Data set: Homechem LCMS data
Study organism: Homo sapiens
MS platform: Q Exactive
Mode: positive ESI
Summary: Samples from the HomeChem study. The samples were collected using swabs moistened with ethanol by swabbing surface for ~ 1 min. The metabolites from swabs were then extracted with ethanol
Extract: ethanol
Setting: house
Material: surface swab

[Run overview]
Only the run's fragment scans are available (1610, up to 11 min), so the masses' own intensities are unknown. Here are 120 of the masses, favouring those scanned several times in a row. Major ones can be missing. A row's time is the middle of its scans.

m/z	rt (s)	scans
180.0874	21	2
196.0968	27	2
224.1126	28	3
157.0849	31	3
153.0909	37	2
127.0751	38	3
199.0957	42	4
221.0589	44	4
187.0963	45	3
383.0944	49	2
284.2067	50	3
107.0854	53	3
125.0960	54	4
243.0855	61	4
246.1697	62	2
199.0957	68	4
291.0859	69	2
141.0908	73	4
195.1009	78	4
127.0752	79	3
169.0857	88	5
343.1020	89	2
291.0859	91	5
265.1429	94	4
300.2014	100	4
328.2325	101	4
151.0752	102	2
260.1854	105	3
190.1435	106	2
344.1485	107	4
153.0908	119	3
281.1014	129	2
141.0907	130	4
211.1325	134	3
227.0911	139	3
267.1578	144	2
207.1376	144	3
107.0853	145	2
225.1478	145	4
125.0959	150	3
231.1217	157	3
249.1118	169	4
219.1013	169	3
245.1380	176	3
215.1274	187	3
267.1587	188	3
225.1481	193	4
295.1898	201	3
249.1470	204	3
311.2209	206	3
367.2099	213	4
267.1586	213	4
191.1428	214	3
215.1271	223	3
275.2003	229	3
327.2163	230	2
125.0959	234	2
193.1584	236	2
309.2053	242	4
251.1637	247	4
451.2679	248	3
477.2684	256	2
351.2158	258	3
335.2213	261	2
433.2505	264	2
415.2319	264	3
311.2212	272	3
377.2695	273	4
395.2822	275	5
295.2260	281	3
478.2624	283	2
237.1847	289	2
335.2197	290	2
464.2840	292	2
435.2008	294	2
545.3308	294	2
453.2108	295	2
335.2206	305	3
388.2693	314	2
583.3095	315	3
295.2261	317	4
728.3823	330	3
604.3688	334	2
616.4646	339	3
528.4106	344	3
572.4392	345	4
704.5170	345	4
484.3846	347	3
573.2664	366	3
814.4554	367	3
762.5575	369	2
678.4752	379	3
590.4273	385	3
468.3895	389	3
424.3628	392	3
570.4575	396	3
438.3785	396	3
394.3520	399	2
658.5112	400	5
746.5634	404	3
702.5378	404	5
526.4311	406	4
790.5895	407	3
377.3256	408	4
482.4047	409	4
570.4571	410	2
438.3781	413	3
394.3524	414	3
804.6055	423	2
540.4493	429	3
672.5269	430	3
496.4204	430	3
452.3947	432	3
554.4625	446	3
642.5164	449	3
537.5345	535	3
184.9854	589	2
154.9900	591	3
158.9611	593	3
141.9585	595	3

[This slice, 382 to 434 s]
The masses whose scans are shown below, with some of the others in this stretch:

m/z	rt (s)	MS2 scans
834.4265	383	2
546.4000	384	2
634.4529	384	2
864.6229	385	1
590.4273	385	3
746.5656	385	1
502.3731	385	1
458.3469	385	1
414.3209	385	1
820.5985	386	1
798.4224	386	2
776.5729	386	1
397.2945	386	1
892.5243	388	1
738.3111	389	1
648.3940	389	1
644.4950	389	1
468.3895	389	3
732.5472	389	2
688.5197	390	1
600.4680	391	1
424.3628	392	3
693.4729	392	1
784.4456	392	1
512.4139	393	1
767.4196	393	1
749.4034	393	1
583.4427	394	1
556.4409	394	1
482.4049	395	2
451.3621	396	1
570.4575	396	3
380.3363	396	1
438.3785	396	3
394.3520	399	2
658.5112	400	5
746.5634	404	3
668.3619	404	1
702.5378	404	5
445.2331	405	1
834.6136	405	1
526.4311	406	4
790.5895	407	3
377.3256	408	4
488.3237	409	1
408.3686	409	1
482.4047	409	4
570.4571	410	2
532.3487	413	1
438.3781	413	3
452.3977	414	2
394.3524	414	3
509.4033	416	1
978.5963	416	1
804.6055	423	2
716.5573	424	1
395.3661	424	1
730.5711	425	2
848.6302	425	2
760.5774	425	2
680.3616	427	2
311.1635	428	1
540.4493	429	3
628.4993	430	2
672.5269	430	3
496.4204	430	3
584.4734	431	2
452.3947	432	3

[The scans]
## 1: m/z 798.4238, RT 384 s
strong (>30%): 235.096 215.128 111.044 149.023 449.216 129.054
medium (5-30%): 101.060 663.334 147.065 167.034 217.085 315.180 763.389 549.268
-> Mass differences fit H2O + NH3 to 763.389. Small ions: 147.065 C6H11O4+, 129.054 C6H9O3+, 111.044 C6H7O2+, 101.060 C5H9O2+.

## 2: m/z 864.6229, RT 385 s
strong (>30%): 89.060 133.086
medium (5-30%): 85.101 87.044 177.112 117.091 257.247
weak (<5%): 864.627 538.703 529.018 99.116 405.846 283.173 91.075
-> Likely formula C42H86O16 ([M+NH4]+, ion C42H90NO16+). Class: Organooxygen compounds.
Annotated peaks:
85.101 C6H13+
87.044 C4H7O2+
89.060 C4H9O2+
117.091 C6H13O2+
133.086 C6H13O3+
177.112 C8H17O4+
257.247 C16H33O2+
864.627 C42H90NO16+ (precursor)

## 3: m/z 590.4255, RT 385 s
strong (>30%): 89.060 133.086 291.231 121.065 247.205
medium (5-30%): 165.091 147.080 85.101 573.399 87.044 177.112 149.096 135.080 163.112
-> Tentatively CCCCCCCCCc1ccc(OCCOCCOCCOCCOCCOCCOCCOCCO)cc1 or a related isomer (C31H56O9, [M+NH4]+). Class: Phenol ethers.
Ranked candidates for C31H56O9 [M+NH4]+:
CCCCCCCCCc1ccc(OCCOCCOCCOCCOCCOCCOCCOCCO)cc1, p=0.30
CCCCCCC(C)(C)c1ccc(OCCOCCOCCOCCOCCOCCOCCOCCO)cc1, p=0.20
none of these, p=0.50
Annotated peaks:
85.101 C6H13+
87.044 C4H7O2+
121.065 C8H9O+
135.080 C9H11O+
147.080 C10H11O+
149.096 C10H13O+
163.112 C11H15O+
165.091 C10H13O2+
247.205 C17H27O+
291.231 C19H31O2+
573.399 C31H57O9+ (NH3 lost)

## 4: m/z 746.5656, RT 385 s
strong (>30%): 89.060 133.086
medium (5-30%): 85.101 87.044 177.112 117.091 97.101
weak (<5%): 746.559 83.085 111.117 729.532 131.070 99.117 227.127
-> Small ions: 133.086 C6H13O3+, 117.091 C6H13O2+, 97.101 C7H13+, 89.060 C4H9O2+, 87.044 C4H7O2+, 85.101 C6H13+. Possible markers: 133.086 (polyethylene glycol unit), 89.060 (polyethylene glycol unit).

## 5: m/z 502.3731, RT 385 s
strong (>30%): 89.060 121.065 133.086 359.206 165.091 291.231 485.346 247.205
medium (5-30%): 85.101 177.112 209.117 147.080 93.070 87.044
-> Likely formula C27H48O7 ([M+NH4]+, ion C27H52NO7+). Class: Benzene and substituted derivatives.
Ranked candidates for C27H48O7 [M+NH4]+:
CCCCCCC(C)(C)c1ccc(OCCOCCOCCOCCOCCOCCO)cc1, p=0.21
CCCCCCCCCc1ccc(OCCOCCOCCOCCOCCOCCO)cc1, p=0.14
none of these, p=0.65
Annotated peaks:
85.101 C6H13+
87.044 C4H7O2+
93.070 C7H9+
121.065 C8H9O+
147.080 C10H11O+
165.091 C10H13O2+
209.117 C12H17O3+
247.205 C17H27O+
359.206 C18H31O7+ (C9H21N lost)
485.346 C27H49O7+ (NH3 lost)

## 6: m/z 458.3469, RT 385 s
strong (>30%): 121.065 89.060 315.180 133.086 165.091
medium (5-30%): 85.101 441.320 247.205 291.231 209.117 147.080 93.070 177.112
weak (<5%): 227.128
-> Likely formula C25H44O6 ([M+NH4]+, ion C25H48NO6+). Class: Benzene and substituted derivatives.
Ranked candidates for C25H44O6 [M+NH4]+:
CCCCCCC(C)(C)c1ccc(OCCOCCOCCOCCOCCO)cc1, p=0.28
CCCCCCCCCc1ccc(OCCOCCOCCOCCOCCO)cc1, p=0.14
none of these, p=0.58
Annotated peaks:
85.101 C6H13+
93.070 C7H9+
121.065 C8H9O+
147.080 C10H11O+
165.091 C10H13O2+
209.117 C12H17O3+
227.128 C12H19O4+
247.205 C17H27O+
315.180 C16H27O6+ (C9H21N lost)
441.320 C25H45O6+ (NH3 lost)

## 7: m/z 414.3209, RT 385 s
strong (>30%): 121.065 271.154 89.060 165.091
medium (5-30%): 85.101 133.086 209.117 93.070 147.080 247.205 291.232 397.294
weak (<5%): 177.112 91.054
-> Likely formula C23H40O5 ([M+NH4]+, ion C23H44NO5+).
Annotated peaks:
85.101 C6H13+
91.054 C7H7+
93.070 C7H9+
121.065 C8H9O+
147.080 C10H11O+
165.091 C10H13O2+
209.117 C12H17O3+
271.154 C14H23O5+ (C9H21N lost)
397.294 C23H41O5+ (NH3 lost)

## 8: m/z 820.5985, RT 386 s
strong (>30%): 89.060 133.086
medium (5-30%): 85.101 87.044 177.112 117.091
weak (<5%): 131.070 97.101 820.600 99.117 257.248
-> Tentatively CCCCCCCCCCCCOCCOCCOCCOCCOCCOCCOCCOCCOCCOCCOCCOCCOCCOCCO or a related isomer (C40H82O15, [M+NH4]+). Class: Organooxygen compounds.
Annotated peaks:
85.101 C6H13+
87.044 C4H7O2+
89.060 C4H9O2+
117.091 C6H13O2+
133.086 C6H13O3+
177.112 C8H17O4+
820.600 C40H86NO15+ (precursor)

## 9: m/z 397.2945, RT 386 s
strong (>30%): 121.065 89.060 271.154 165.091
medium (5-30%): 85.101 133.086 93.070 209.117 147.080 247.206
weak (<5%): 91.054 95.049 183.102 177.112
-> Elutes with scan 7, and the two masses fit one molecule, C23H40O5, as [M+NH4]+ there and [M+H]+ here. The ion is then C23H41O5+.
Ranked candidates for C23H40O5 [M+H]+:
CCCCCCC(C)(C)c1ccc(OCCOCCOCCOCCO)cc1, p=0.25
nonoxynol 4, CCCCCCCCCc1ccc(OCCOCCOCCOCCO)cc1, p=0.19
none of these, p=0.56
Annotated peaks:
85.101 C6H13+
91.054 C7H7+
93.070 C7H9+
95.049 C6H7O+
121.065 C8H9O+
147.080 C10H11O+
165.091 C10H13O2+
209.117 C12H17O3+ (C11H24O2 lost)
247.206 C17H27O+ (C6H14O4 lost)
271.154 C14H23O5+ (C9H18 lost)

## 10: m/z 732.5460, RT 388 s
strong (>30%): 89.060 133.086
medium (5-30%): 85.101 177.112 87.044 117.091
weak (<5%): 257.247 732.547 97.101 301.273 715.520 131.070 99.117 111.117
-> Tentatively CCCCCCCCCCCCOCCOCCOCCOCCOCCOCCOCCOCCOCCOCCOCCOCCO or a related isomer (C36H74O13, [M+NH4]+). Class: Organooxygen compounds.
Annotated peaks:
85.101 C6H13+
87.044 C4H7O2+
89.060 C4H9O2+
117.091 C6H13O2+
133.086 C6H13O3+
177.112 C8H17O4+
257.247 C16H33O2+
732.547 C36H78NO13+ (precursor)

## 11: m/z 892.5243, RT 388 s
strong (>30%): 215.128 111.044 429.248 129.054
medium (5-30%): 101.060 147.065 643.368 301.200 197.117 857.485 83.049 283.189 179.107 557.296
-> Ion formula probably C44H78NO17+.
Annotated peaks:
83.049 C5H7O+
101.060 C5H9O2+
111.044 C6H7O2+
129.054 C6H9O3+
147.065 C6H11O4+
179.107 C11H15O2+
197.117 C11H17O3+
215.128 C11H19O4+
283.189 C16H27O4+
301.200 C16H29O5+
429.248 C22H37O8+
557.296 C28H45O11+
643.368 C33H55O12+
857.485 C44H73O16+ (H2O + NH3 lost)

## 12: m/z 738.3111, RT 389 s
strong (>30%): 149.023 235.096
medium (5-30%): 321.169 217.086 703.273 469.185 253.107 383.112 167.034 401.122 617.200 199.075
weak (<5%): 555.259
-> Ranked ion formulas (unconfirmed): C39H48NO13+ 0.63. Assuming C39H48NO13+: fragments: 703.273 C39H43O12+, 555.259 C31H39O9+, 469.185 C26H29O8+, 401.122 C21H21O8+, 383.112 C21H19O7+, 321.169 C18H25O5+, 253.107 C13H17O5+, 235.096 C13H15O4+, 217.086 C13H13O3+, 199.075 C13H11O2+, 167.034 C8H7O4+, 149.023 C8H5O3+. Mass differences fit H2O + NH3 to 703.273.

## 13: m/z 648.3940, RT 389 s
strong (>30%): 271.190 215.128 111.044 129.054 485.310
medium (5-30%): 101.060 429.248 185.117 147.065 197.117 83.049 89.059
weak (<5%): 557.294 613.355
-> Ranked ion formulas (unconfirmed): C32H58NO12+ 0.78. Top candidate: [M+NH4]+ of C32H54O12. Assuming C32H58NO12+: fragments: 485.310 C26H45O8+, 429.248 C22H37O8+, 271.190 C15H27O4+, 215.128 C11H19O4+, 197.117 C11H17O3+, 185.117 C10H17O3+, 147.065 C6H11O4+, 129.054 C6H9O3+, 111.044 C6H7O2+, 101.060 C5H9O2+, 89.059 C4H9O2+, 83.049 C5H7O+.

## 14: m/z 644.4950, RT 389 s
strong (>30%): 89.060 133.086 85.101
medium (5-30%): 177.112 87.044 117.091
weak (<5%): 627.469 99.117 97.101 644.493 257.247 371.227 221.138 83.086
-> Tentatively CCCCCCCCCCCCOCCOCCOCCOCCOCCOCCOCCOCCOCCOCCO or a related isomer (C32H66O11, [M+NH4]+).
Annotated peaks:
85.101 C6H13+
87.044 C4H7O2+
89.060 C4H9O2+
97.101 C7H13+
99.117 C7H15+
117.091 C6H13O2+
133.086 C6H13O3+
177.112 C8H17O4+
644.493 C32H70NO11+ (precursor)

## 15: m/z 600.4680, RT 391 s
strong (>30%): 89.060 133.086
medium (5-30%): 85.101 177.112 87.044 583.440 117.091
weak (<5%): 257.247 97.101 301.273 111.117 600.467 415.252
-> Tentatively CCCCCCCCCCOCC(C)OCC(C)OCCOCCOCCOCCOCCOCCOCCO or a related isomer (C30H62O10, [M+NH4]+). Class: Organooxygen compounds.
Annotated peaks:
85.101 C6H13+
87.044 C4H7O2+
89.060 C4H9O2+
117.091 C6H13O2+
133.086 C6H13O3+
177.112 C8H17O4+
583.440 C30H63O10+ (NH3 lost)
600.467 C30H66NO10+ (precursor)

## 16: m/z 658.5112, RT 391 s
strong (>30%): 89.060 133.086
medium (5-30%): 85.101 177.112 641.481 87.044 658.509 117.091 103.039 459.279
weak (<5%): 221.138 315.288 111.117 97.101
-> Tentatively C13-Alcohol-10-ethoxylate, CCCCCCCCCCCCCOCCOCCOCCOCCOCCOCCOCCOCCOCCOCCO or a related isomer (C33H68O11, [M+NH4]+). Class: Organooxygen compounds.
Ranked candidates for C33H68O11 [M+NH4]+:
C13-Alcohol-10-ethoxylate, CCCCCCCCCCCCCOCCOCCOCCOCCOCCOCCOCCOCCOCCOCCO, p=0.41
CC(C)CCCCCCCCCCOCCOCCOCCOCCOCCOCCOCCOCCOCCOCCO, p=0.05
none of these, p=0.54
Annotated peaks:
85.101 C6H13+
87.044 C4H7O2+
89.060 C4H9O2+
103.039 C4H7O3+
117.091 C6H13O2+
133.086 C6H13O3+
177.112 C8H17O4+
221.138 C10H21O5+
315.288 C19H39O3+
459.279 C20H43O11+ (C13H29N lost)
641.481 C33H69O11+ (NH3 lost)
658.509 C33H72NO11+ (precursor)

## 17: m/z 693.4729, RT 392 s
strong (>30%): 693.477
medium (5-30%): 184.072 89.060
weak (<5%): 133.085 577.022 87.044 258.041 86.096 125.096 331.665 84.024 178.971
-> Small ions: 125.096 C8H13O+, 89.060 C4H9O2+, 87.044 C4H7O2+, 86.096 C5H12N+. Possible markers: 89.060 (polyethylene glycol unit).

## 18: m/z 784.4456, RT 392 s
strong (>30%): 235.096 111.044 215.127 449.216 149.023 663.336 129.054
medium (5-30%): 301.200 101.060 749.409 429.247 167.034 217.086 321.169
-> Likely formula C40H62O14 ([M+NH4]+, ion C40H66NO14+).
Annotated peaks:
101.060 C5H9O2+
111.044 C6H7O2+
129.054 C6H9O3+
149.023 C8H5O3+
167.034 C8H7O4+
215.127 C11H19O4+
217.086 C13H13O3+
235.096 C13H15O4+
301.200 C16H29O5+
321.169 C18H25O5+
429.247 C22H37O8+
449.216 C24H33O8+
749.409 C40H61O13+ (H2O + NH3 lost)

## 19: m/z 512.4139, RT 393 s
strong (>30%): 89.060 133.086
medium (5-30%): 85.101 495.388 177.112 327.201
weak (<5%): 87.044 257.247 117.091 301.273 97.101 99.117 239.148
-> Likely Dodecylheptaglycol, CCCCCCCCCCCCOCCOCCOCCOCCOCCOCCOCCO or a close isomer (C26H54O8, [M+NH4]+). Class: Organooxygen compounds.
Annotated peaks:
85.101 C6H13+
87.044 C4H7O2+
89.060 C4H9O2+
133.086 C6H13O3+
177.112 C8H17O4+
257.247 C16H33O2+
327.201 C14H31O8+ (C12H27N lost)
495.388 C26H55O8+ (NH3 lost)

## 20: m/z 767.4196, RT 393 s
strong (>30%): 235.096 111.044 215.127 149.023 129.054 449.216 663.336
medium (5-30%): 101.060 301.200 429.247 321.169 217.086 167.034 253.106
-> Comes out with scan 18, and together they fit one molecule, C40H62O14, as [M+NH4]+ there and [M+H]+ here. That would make the ion C40H63O14+.
Annotated peaks:
101.060 C5H9O2+
111.044 C6H7O2+
129.054 C6H9O3+
149.023 C8H5O3+
167.034 C8H7O4+
215.127 C11H19O4+
217.086 C13H13O3+
235.096 C13H15O4+
253.106 C13H17O5+
301.200 C16H29O5+
321.169 C18H25O5+
429.247 C22H37O8+
449.216 C24H33O8+
663.336 C35H51O12+ (C5H12O2 lost)

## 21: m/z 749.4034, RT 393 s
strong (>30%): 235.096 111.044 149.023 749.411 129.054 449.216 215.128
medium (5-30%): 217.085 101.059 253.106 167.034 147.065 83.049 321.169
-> Ranked ion formulas (unconfirmed): C47H57O8+ 0.56. Top candidate: [M+H]+ of C47H56O8. Assuming C47H57O8+: assigned product ions: 449.216 C24H33O8+, 321.169 C18H25O5+, 253.106 C13H17O5+, 235.096 C13H15O4+, 217.085 C13H13O3+, 215.128 C11H19O4+, 167.034 C8H7O4+, 149.023 C8H5O3+, 147.065 C6H11O4+, 129.054 C6H9O3+, 111.044 C6H7O2+, 101.059 C5H9O2+, 83.049 C5H7O+.

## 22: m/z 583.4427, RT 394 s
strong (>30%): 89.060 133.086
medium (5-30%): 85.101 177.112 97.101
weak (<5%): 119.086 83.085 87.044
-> Comes out with scan 15, and together they fit one molecule, C30H62O10, as [M+NH4]+ there and [M+H]+ here. Going by this scan only: [M+H]+ of C30H62O10: Polidocanol, CCCCCCCCCCCCOCCOCCOCCOCCOCCOCCOCCOCCOCCO, or an isomer much like it. Class: Organooxygen compounds.
Annotated peaks:
83.085 C6H11+
85.101 C6H13+
87.044 C4H7O2+
89.060 C4H9O2+
97.101 C7H13+
119.086 C9H11+
133.086 C6H13O3+
177.112 C8H17O4+

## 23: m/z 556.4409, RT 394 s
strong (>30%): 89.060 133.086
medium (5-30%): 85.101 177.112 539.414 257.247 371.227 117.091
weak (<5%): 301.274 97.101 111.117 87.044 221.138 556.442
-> Tentatively Octaethylene glycol monododecyl ether, CCCCCCCCCCCCOCCOCCOCCOCCOCCOCCOCCOCCO or a related isomer (C28H58O9, [M+NH4]+). Class: Organooxygen compounds.
Annotated peaks:
85.101 C6H13+
89.060 C4H9O2+
97.101 C7H13+
117.091 C6H13O2+
133.086 C6H13O3+
177.112 C8H17O4+
257.247 C16H33O2+
301.274 C18H37O3+
371.227 C16H35O9+ (C12H27N lost)
539.414 C28H59O9+ (NH3 lost)
556.442 C28H62NO9+ (precursor)

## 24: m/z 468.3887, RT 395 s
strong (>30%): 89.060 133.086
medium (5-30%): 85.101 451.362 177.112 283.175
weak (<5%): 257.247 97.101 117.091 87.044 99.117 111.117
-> Likely formula C24H50O7 ([M+NH4]+, ion C24H54NO7+). Class: Organooxygen compounds.
Ranked candidates for C24H50O7 [M+NH4]+:
Hexaethylene glycol monododecyl ether, CCCCCCCCCCCCOCCOCCOCCOCCOCCOCCO, p=0.38
CCCCCCCCCCC(C)OCCOCCOCCOCCOCCOCCO (in silico), p=0.05
none of these, p=0.57
Annotated peaks:
85.101 C6H13+
257.247 C16H33O2+
283.175 C12H27O7+ (C12H27N lost)
451.362 C24H51O7+ (NH3 lost)

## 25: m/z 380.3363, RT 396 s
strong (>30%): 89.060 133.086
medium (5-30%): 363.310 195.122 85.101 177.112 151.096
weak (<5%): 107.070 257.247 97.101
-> Likely 3,6,9,12-Tetraoxatetracosan-1-ol, CCCCCCCCCCCCOCCOCCOCCOCCO or a close isomer (C20H42O5, [M+NH4]+). Class: Organooxygen compounds.
Annotated peaks:
85.101 C6H13+
107.070 C4H11O3+
151.096 C6H15O4+
195.122 C8H19O5+ (C12H27N lost)
363.310 C20H43O5+ (NH3 lost)

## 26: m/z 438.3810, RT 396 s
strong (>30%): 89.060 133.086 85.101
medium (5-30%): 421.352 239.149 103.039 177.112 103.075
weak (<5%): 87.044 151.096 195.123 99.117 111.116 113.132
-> Small ions: 133.086 C6H13O3+, 103.075 C5H11O2+, 103.039 C4H7O3+, 89.060 C4H9O2+, 85.101 C6H13+. Possible markers: 133.086 (polyethylene glycol unit), 89.060 (polyethylene glycol unit).

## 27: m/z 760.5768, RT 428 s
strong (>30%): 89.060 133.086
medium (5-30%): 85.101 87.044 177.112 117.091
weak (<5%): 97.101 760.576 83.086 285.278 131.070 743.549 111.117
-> Likely formula C38H78O13 ([M+NH4]+, ion C38H82NO13+). Class: Organooxygen compounds.
Annotated peaks:
85.101 C6H13+
87.044 C4H7O2+
89.060 C4H9O2+
97.101 C7H13+
117.091 C6H13O2+
133.086 C6H13O3+
177.112 C8H17O4+
760.576 C38H82NO13+ (precursor)

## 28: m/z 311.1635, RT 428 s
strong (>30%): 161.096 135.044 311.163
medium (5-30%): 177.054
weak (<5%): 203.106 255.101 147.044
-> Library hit: Avobenzone; C20H22O3; [M+H]+; COc1ccc(C(=O)CC(=O)c2ccc(C(C)(C)C)cc2)cc1. Belongs to Phenylpropanoids and polyketides / Linear 1,3-diarylpropanoids.
Annotated peaks:
135.044 C8H7O2+ methylenedioxybenzyl or methoxybenzoyl
147.044 C9H7O2+ (C11H16O lost)
161.096 C11H13O+ (piece *C(=O)c1ccc(C(C)(C)C)cc1)
177.054 C10H9O3+ (piece *C(=O)CC(=O)c1ccc(OC)cc1)
203.106 C13H15O2+ (piece *C(=O)CC(=O)c1ccc(C(C)(C)C)cc1)
255.101 C16H15O3+ (piece *c1ccc(C(=O)CC(=O)c2ccc(OC)cc2)cc1)
311.163 C20H23O3+ (precursor)

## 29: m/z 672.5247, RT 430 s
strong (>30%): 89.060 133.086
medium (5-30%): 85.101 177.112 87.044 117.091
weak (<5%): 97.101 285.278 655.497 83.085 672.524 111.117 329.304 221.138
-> Likely formula C34H70O11 ([M+NH4]+, ion C34H74NO11+). Class: Organooxygen compounds.
Ranked candidates for C34H70O11 [M+NH4]+:
CCCCCCCCCCCCCCOCCOCCOCCOCCOCCOCCOCCOCCOCCOCCO, p=0.50
none of these, p=0.50
Annotated peaks:
85.101 C6H13+
87.044 C4H7O2+
89.060 C4H9O2+
97.101 C7H13+
117.091 C6H13O2+
133.086 C6H13O3+
177.112 C8H17O4+
672.524 C34H74NO11+ (precursor)

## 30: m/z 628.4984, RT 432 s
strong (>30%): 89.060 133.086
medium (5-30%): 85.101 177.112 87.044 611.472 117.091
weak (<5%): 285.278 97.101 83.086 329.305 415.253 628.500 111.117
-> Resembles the [M+NH4]+ spectrum of Polidocanol (CCCCCCCCCCCCOCCOCCOCCOCCOCCOCCOCCOCCOCCO, m/z 600.4681); the precursor differs by +C2H4. Formula C32H66O10, [M+NH4]+. Most simply C2H4 more (chain two carbons longer, or two methyls), position undetermined. The scaffold is a hypothesis.
Annotated peaks:
83.086 C6H11+
85.101 C6H13+
87.044 C4H7O2+
89.060 C4H9O2+
97.101 C7H13+
111.117 C8H15+
117.091 C6H13O2+
133.086 C6H13O3+
177.112 C8H17O4+
285.278 C18H37O2+
329.305 C20H41O3+
415.253 C18H39O10+
611.472 C32H67O10+ (NH3 lost)
628.500 C32H70NO10+ (precursor)

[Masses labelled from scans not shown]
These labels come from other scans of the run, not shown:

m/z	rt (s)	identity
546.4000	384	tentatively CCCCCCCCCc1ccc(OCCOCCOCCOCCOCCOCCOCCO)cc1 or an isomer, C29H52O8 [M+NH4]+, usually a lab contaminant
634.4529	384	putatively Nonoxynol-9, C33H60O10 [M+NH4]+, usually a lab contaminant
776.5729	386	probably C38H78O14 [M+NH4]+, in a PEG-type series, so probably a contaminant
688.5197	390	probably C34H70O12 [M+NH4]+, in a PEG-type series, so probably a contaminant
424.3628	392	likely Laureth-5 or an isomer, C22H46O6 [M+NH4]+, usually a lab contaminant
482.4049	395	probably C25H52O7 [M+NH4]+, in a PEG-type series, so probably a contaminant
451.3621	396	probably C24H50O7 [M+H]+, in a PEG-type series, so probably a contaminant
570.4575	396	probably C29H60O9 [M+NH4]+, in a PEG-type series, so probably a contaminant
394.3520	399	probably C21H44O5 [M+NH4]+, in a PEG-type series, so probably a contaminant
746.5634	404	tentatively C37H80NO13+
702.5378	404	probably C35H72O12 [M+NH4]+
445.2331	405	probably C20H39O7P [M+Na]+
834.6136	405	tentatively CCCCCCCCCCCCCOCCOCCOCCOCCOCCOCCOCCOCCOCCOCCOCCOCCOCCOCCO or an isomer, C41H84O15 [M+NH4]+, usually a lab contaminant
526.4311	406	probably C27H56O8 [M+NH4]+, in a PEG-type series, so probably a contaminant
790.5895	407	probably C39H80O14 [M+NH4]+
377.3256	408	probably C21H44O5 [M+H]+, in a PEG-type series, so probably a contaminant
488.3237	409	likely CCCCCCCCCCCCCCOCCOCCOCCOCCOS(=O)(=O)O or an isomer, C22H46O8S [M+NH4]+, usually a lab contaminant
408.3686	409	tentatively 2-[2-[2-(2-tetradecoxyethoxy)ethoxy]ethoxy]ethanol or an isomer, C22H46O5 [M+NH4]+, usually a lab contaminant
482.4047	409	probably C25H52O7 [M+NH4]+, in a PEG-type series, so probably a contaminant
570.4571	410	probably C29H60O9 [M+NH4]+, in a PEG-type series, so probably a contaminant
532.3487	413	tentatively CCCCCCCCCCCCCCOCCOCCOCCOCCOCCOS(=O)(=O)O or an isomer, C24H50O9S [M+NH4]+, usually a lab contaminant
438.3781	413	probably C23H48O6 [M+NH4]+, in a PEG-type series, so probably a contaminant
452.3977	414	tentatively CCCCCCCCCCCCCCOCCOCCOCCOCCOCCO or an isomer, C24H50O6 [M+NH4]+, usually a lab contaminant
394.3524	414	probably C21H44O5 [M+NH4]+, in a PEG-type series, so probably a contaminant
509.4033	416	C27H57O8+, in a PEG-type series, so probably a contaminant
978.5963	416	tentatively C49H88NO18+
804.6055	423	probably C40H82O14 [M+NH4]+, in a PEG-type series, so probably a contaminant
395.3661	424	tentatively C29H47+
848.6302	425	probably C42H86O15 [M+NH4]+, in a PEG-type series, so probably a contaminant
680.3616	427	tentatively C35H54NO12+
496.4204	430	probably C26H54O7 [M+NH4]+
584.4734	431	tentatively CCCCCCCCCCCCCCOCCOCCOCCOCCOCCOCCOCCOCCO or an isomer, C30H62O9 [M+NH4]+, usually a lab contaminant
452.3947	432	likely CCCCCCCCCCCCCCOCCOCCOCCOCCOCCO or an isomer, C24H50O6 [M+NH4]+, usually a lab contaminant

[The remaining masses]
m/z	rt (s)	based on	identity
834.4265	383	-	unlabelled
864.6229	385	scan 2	probably C42H86O16 [M+NH4]+, in a PEG-type series, so probably a contaminant
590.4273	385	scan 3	tentatively CCCCCCCCCc1ccc(OCCOCCOCCOCCOCCOCCOCCOCCO)cc1 or an isomer, C31H56O9 [M+NH4]+, usually a lab contaminant
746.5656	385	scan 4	unlabelled
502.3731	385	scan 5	probably C27H48O7 [M+NH4]+, in a PEG-type series, so probably a contaminant
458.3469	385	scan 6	probably C25H44O6 [M+NH4]+, in a PEG-type series, so probably a contaminant
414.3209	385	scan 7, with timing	probably [M+NH4]+ of the molecule that gives 397.2945 (C23H40O5)
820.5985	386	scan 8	tentatively CCCCCCCCCCCCOCCOCCOCCOCCOCCOCCOCCOCCOCCOCCOCCOCCOCCOCCO or an isomer, C40H82O15 [M+NH4]+, usually a lab contaminant
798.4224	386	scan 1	unlabelled
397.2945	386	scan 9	probably C23H40O5 [M+H]+
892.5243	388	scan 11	tentatively C44H78NO17+
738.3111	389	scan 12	unlabelled
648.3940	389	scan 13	unlabelled
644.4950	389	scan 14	tentatively CCCCCCCCCCCCOCCOCCOCCOCCOCCOCCOCCOCCOCCOCCO or an isomer, C32H66O11 [M+NH4]+, usually a lab contaminant
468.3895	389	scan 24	probably C24H50O7 [M+NH4]+, in a PEG-type series, so probably a contaminant
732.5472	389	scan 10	tentatively CCCCCCCCCCCCOCCOCCOCCOCCOCCOCCOCCOCCOCCOCCOCCOCCO or an isomer, C36H74O13 [M+NH4]+, usually a lab contaminant
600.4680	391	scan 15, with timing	tentatively CCCCCCCCCCOCC(C)OCC(C)OCCOCCOCCOCCOCCOCCOCCO or an isomer, C30H62O10 [M+NH4]+, usually a lab contaminant, though it may just be [M+NH4]+ of the molecule that gives 583.4427 (Polidocanol or an isomer), usually a lab contaminant
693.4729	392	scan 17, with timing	probably [M+Na]+ of the molecule that gives 688.5197 (C34H70O12), in a PEG-type series, so probably a contaminant
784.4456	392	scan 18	probably C40H62O14 [M+NH4]+
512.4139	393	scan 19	likely Dodecylheptaglycol or an isomer, C26H54O8 [M+NH4]+, usually a lab contaminant
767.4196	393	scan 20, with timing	probably [M+H]+ of the molecule that gives 784.4456 (C40H62O14)
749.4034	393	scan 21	unlabelled
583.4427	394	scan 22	Polidocanol or an isomer, C30H62O10 [M+H]+, usually a lab contaminant
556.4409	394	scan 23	tentatively Octaethylene glycol monododecyl ether or an isomer, C28H58O9 [M+NH4]+, usually a lab contaminant
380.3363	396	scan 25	likely 3,6,9,12-Tetraoxatetracosan-1-ol or an isomer, C20H42O5 [M+NH4]+, usually a lab contaminant
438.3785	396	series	probably a PEG-type polymer or detergent, in a series with steps of C2H4O
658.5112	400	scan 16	tentatively C13-Alcohol-10-ethoxylate or an isomer, C33H68O11 [M+NH4]+, usually a lab contaminant
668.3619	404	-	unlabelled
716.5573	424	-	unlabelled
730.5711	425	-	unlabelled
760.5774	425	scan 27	probably C38H78O13 [M+NH4]+, in a PEG-type series, so probably a contaminant
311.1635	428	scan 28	putatively Avobenzone, C20H22O3 [M+H]+
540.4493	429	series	probably a PEG-type polymer or detergent, in a series with steps of C2H4O
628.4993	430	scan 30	probably C32H66O10 [M+NH4]+, in a PEG-type series, so probably a contaminant
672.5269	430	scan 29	probably C34H70O11 [M+NH4]+, in a PEG-type series, so probably a contaminant

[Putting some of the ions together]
- At 386 s, 2 masses probably come from one molecule, C23H40O5: 397.2945 [M+H]+ and 414.3209 [M+NH4]+.
- At 390 s, 2 masses probably come from one molecule, C34H70O12, in a PEG-type series, so probably a contaminant: 688.5197 [M+NH4]+ and 693.4729 [M+Na]+.
- At 392 s, 2 masses probably come from one molecule, C40H62O14: 784.4456 [M+NH4]+ and 767.4196 [M+H]+.